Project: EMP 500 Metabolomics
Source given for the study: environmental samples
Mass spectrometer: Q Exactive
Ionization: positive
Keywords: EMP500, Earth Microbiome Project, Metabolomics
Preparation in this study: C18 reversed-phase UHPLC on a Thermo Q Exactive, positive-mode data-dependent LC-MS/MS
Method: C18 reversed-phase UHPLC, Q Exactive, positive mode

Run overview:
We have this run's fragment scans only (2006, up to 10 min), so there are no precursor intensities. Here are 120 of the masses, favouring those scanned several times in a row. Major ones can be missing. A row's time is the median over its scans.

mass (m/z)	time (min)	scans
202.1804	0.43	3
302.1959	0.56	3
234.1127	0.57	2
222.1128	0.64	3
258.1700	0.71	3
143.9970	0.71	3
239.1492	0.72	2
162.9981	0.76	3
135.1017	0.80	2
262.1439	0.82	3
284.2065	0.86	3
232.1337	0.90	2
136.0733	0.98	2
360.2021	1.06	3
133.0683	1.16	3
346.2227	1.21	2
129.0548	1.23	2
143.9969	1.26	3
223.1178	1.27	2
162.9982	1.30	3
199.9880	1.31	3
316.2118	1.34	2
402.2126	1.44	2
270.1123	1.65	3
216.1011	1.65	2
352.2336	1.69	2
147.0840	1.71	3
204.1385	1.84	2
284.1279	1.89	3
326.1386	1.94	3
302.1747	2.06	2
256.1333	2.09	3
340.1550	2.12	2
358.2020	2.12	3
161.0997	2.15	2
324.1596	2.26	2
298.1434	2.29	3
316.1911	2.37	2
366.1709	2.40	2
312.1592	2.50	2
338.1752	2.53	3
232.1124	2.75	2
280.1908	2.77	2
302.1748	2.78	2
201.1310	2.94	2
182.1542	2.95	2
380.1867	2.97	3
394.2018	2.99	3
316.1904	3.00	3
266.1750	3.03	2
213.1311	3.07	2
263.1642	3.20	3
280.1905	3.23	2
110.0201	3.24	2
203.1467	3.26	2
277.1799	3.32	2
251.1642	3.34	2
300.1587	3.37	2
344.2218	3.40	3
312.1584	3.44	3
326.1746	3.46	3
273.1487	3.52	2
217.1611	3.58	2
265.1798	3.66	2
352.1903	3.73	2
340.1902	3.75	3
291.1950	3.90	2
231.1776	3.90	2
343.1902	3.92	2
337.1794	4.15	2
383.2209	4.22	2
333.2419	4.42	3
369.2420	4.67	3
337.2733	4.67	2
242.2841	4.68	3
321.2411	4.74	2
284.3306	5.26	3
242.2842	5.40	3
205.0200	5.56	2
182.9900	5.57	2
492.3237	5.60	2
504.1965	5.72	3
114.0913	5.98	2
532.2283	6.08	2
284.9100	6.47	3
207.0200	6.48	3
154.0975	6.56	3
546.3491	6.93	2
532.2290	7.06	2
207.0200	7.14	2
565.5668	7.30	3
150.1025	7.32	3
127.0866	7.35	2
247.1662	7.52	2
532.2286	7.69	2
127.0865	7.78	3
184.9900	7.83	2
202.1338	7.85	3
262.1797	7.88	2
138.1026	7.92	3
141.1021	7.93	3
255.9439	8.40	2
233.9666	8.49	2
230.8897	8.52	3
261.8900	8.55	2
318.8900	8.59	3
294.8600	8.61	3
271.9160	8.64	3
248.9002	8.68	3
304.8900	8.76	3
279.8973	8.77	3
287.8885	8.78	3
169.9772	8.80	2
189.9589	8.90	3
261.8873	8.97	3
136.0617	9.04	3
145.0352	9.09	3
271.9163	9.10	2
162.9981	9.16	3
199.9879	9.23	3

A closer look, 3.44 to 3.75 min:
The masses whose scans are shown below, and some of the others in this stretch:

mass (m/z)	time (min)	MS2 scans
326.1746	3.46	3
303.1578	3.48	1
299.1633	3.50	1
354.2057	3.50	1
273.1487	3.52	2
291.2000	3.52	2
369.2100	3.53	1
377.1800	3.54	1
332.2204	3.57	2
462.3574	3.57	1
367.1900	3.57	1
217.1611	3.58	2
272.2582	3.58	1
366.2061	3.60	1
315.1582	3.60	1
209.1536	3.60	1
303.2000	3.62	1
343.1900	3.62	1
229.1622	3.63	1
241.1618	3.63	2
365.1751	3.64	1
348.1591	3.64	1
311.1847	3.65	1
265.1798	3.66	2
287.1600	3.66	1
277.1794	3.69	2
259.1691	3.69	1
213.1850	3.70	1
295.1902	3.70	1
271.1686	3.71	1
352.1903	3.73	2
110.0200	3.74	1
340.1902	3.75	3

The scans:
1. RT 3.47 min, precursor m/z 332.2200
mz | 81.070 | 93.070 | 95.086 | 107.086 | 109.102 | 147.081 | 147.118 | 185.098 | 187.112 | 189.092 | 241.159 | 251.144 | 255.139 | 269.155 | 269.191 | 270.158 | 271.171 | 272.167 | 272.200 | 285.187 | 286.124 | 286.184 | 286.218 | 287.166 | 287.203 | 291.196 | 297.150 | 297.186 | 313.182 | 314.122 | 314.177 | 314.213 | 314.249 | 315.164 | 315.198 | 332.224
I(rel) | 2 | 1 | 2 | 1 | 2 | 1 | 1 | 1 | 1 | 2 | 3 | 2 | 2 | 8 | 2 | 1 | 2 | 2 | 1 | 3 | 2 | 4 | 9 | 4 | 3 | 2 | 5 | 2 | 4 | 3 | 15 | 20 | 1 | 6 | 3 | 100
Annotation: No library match. Formula: undetermined. By mass alone: 109.102 C8H13+, 107.086 C8H11+, 95.086 C7H11+, 81.070 C6H9+.

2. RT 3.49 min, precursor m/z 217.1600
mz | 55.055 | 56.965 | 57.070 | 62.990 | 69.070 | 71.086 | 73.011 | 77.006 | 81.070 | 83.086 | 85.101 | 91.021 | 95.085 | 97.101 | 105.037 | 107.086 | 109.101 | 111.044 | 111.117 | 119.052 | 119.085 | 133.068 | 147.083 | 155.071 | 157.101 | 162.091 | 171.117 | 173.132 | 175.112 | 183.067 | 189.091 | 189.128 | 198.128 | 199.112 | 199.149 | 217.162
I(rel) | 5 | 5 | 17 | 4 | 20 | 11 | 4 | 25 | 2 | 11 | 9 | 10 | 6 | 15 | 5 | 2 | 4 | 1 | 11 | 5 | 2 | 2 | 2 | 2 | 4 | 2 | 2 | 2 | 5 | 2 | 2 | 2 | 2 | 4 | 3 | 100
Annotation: Peaks explained: 77.006 C2H5OS+, 69.070 C5H9+. Ion C12H25OS+, likely [M+H]+ of C12H24OS; structure open. Confidence 0.75.

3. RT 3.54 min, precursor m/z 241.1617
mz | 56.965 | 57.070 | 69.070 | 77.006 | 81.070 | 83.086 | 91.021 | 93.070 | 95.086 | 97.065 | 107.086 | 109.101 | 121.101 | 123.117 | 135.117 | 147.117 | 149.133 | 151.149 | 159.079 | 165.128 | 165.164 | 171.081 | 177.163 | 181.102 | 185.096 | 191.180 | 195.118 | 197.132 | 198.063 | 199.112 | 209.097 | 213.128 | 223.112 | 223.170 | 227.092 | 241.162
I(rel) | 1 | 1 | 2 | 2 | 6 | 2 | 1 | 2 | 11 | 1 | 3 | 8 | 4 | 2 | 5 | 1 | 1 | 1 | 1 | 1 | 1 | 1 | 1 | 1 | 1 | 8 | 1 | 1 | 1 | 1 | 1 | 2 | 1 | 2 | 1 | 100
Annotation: Peaks explained: 191.180 C14H23+, 109.101 C8H13+, 95.086 C7H11+. Ion C14H25OS+, likely [M+H]+ of C14H24OS; structure open. Confidence 0.85.

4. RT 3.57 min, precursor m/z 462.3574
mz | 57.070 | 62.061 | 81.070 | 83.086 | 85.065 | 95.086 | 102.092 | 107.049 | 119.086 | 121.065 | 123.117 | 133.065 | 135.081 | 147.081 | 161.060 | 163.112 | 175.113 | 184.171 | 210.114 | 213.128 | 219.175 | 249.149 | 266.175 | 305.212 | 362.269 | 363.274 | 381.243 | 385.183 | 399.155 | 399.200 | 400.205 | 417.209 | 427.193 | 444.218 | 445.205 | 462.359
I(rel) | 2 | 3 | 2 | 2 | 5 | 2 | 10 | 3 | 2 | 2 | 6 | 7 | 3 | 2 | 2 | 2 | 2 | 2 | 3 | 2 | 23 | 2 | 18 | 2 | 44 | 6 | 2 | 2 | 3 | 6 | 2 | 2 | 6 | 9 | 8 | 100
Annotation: Fragments: 362.269 C22H36NO3+, 266.175 C15H24NO3+, 219.175 C15H23O+. Ion C28H48NO4+, likely [M+H]+ of C28H47NO4; structure open. Confidence 0.94.
Possible structures for C28H47NO4 [M+H]+ (probability):
- 18% CC(C)(C)c1cc(CCC(=O)OCCN2C(C)(C)CC(O)CC2(C)C)cc(C(C)(C)C)c1O (in silico)
- 6% CC(C)(C)c1cc(CCC(=O)OC2CC(C)(C)N(CCO)C(C)(C)C2)cc(C(C)(C)C)c1O
- 5% CCCCc1cc(CCC(=O)OCCN2C(C)(C)CC(O)CC2(C)C)cc(CCCC)c1O
- 71% none of these

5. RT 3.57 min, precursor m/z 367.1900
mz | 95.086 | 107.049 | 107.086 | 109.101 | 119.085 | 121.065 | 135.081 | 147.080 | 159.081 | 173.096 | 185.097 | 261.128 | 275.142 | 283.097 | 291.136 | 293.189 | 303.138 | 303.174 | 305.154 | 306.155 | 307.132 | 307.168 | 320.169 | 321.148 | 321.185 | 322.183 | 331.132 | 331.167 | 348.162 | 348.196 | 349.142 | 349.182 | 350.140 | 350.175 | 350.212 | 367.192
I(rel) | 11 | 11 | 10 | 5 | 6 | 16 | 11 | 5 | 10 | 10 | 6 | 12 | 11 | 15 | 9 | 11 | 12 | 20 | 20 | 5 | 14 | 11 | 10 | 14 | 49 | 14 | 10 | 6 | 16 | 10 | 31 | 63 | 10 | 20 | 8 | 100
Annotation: Assigned product ions: 349.182 C23H25O3+, 321.185 C22H25O2+, 305.154 C21H21O2+, 303.174 C22H23O+, 283.097 C17H15O4+, 121.065 C8H9O+. Ion C23H27O4+, likely [M+H]+ of C23H26O4; structure open. Confidence 0.81.

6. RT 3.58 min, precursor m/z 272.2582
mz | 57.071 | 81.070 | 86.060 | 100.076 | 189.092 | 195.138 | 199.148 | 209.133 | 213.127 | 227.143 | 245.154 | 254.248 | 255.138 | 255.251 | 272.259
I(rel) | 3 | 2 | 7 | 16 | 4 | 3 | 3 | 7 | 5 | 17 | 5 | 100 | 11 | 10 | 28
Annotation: The ion is C16H34NO2+. A better scan would help confirm this. Confidence 0.98.

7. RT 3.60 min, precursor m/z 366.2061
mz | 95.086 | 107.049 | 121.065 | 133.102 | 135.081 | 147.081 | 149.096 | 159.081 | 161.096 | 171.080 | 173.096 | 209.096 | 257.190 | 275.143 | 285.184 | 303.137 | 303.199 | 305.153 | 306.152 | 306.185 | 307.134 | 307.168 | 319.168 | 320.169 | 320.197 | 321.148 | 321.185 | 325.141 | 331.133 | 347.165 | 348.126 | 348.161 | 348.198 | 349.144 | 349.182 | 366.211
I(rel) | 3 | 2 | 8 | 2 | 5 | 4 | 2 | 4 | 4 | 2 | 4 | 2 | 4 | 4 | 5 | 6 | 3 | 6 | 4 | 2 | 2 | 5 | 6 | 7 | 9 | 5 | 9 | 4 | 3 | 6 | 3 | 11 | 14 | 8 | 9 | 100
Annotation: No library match. Formula: undetermined. Precursor loses CH3NO to 321.185, C2H7N to 321.148, C2H4O2 to 306.185, C3H9NO2 to 275.143. By mass alone: 149.096 C10H13O+, 133.102 C10H13+, 95.086 C7H11+.

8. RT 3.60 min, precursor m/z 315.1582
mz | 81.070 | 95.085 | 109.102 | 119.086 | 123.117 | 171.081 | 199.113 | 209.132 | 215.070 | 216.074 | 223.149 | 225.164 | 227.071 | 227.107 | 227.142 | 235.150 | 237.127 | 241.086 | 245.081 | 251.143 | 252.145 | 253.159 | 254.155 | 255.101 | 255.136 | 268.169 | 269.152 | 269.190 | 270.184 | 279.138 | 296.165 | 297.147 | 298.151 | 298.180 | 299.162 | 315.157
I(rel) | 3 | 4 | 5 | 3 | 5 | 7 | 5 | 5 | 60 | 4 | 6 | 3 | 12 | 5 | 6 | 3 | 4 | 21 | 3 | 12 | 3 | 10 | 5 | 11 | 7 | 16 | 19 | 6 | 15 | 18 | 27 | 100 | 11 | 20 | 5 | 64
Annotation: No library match. Formula candidates: C19H23O4+ 0.90. If right, neutral C19H22O4, [M+H]+. Under C19H23O4+: peaks explained: 297.147 C19H21O3+, 241.086 C15H13O3+, 215.070 C13H11O3+. Precursor loses H2O to 297.147, 2 H2O to 279.138, CH2O2 to 269.152, CH2O2 + H2O to 251.143.

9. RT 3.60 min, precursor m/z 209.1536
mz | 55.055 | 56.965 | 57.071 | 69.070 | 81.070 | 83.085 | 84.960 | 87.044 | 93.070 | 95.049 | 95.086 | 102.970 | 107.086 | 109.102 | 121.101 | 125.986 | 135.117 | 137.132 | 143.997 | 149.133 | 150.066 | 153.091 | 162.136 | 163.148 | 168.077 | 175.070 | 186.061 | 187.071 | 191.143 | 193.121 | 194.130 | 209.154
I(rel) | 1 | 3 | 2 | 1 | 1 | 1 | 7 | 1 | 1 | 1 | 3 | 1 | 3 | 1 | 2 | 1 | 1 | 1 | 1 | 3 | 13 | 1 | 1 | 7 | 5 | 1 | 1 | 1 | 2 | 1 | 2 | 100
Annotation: Fragment formulas: 163.148 C12H19+, 149.133 C11H17+. Ion C13H21O2+, likely [M+H]+ of C13H20O2; structure open.

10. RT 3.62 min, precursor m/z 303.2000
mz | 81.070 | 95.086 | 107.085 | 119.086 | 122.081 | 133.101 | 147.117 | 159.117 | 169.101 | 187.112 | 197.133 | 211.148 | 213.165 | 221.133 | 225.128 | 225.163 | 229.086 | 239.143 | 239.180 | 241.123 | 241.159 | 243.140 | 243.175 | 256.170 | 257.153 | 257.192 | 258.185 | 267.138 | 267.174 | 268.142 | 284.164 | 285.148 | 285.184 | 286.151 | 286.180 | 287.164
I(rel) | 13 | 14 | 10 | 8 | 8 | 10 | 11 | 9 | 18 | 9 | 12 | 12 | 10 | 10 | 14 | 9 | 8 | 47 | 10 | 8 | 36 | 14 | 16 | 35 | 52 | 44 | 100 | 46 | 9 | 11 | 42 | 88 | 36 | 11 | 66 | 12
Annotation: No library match. Formula: undetermined. By mass alone: 122.081 C4H12NO3+, 95.086 C7H11+, 81.070 C6H9+.

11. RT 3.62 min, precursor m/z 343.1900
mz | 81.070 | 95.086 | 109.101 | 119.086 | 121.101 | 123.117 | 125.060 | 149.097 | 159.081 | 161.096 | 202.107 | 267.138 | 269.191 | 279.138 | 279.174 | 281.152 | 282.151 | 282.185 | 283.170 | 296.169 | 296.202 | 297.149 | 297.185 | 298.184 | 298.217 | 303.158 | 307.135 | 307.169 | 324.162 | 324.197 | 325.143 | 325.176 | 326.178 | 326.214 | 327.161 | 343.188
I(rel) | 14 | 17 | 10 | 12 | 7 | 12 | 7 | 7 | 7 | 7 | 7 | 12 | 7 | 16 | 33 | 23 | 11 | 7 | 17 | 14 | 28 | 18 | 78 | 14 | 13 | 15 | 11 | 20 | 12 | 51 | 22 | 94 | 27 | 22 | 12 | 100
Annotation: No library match. Formula: undetermined. Precursor loses 2 H2O to 307.169, CH2O2 to 297.185, C2H6O to 297.149, CH2O2 + H2O to 279.174. By mass alone: 123.117 C9H15+, 119.086 C9H11+, 109.101 C8H13+, 95.086 C7H11+, 81.070 C6H9+.

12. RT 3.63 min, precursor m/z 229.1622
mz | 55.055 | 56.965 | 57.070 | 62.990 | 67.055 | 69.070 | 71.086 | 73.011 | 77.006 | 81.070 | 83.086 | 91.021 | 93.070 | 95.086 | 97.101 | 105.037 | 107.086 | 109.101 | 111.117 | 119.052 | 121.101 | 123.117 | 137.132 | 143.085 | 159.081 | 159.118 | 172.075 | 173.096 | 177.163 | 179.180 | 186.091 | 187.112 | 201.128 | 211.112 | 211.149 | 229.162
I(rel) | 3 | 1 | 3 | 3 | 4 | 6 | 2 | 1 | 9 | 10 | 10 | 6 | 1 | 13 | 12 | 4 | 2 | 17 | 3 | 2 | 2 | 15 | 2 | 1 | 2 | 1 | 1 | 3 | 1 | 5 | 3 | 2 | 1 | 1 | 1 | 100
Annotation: Assigned product ions: 123.117 C9H15+, 109.101 C8H13+, 97.101 C7H13+, 95.086 C7H11+. Ion C13H25OS+, likely [M+H]+ of C13H24OS; structure open. Confidence 0.81.

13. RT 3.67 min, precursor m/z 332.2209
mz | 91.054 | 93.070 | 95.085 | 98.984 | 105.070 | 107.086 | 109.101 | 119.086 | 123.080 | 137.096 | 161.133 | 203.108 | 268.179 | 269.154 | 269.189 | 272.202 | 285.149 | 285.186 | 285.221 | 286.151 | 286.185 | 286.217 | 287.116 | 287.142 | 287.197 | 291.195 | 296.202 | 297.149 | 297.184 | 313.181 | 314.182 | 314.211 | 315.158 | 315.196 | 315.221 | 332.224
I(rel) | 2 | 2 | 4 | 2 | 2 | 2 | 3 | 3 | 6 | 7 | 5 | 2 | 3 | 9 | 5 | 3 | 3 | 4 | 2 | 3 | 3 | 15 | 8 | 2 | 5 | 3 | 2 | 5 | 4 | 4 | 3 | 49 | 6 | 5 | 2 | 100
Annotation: Best ion formula, uncertain: C20H30NO3+. Confidence 0.89.

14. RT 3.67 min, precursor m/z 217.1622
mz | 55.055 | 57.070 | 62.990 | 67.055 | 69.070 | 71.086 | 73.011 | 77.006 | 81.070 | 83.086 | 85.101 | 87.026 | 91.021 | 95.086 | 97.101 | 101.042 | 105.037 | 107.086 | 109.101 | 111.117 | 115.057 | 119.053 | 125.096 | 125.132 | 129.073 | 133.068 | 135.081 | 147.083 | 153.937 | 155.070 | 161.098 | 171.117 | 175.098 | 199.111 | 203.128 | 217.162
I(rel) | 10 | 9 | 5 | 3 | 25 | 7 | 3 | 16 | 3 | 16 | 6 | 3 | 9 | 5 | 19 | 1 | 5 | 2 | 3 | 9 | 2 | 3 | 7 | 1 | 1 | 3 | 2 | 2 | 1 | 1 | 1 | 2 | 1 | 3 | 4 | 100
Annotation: Assigned product ions: 97.101 C7H13+, 83.086 C6H11+, 77.006 C2H5OS+, 69.070 C5H9+. Ion C12H25OS+, likely [M+H]+ of C12H24OS; structure open. Confidence 0.93.
Possible structures for C12H24OS [M+H]+ (probability):
- 10% CCCCCCCCCCCC=S=O (in silico)
- 90% none of these

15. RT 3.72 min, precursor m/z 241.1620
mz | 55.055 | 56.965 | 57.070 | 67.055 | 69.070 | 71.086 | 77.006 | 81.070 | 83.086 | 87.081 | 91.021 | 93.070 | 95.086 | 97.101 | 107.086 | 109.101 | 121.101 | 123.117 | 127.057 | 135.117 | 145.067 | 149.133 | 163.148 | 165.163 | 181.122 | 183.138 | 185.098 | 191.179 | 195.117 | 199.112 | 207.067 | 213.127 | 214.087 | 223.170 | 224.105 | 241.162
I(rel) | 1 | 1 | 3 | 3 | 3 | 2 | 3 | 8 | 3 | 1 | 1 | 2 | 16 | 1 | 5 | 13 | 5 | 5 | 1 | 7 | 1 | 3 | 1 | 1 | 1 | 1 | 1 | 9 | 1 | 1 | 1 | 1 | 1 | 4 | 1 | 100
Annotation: Peaks explained: 109.101 C8H13+, 95.086 C7H11+. Ion C14H25OS+, likely [M+H]+ of C14H24OS; structure open. Confidence 0.86.

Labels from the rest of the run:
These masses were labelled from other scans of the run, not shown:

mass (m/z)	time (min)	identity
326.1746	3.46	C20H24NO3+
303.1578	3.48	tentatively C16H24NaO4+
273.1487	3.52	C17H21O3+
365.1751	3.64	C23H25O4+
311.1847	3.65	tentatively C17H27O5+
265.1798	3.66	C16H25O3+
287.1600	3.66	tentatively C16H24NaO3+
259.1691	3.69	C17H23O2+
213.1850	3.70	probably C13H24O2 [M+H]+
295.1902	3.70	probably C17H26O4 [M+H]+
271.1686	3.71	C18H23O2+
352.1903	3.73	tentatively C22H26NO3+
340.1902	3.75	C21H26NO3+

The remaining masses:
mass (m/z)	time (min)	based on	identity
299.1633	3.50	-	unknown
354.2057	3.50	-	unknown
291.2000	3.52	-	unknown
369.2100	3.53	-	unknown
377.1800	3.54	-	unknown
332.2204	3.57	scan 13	tentatively C20H30NO3+
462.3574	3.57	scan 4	probably C28H47NO4 [M+H]+
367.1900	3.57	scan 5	probably C23H26O4 [M+H]+
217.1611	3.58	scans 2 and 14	probably C12H24OS [M+H]+
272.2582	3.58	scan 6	probably C16H34NO2+
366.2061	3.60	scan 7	unknown
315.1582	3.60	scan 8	unknown
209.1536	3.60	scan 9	probably C13H20O2 [M+H]+
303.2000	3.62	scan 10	unknown
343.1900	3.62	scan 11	unknown
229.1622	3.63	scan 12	probably C13H24OS [M+H]+
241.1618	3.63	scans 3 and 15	probably C14H24OS [M+H]+
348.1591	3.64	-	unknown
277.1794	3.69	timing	probably [M+H-H2O]+ of the molecule that gives 295.1902 (C17H26O4)
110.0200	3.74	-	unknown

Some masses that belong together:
- At 3.70 min, 2 masses probably come from one molecule, C17H26O4: 295.1902 [M+H]+ and 277.1794 [M+H-H2O]+.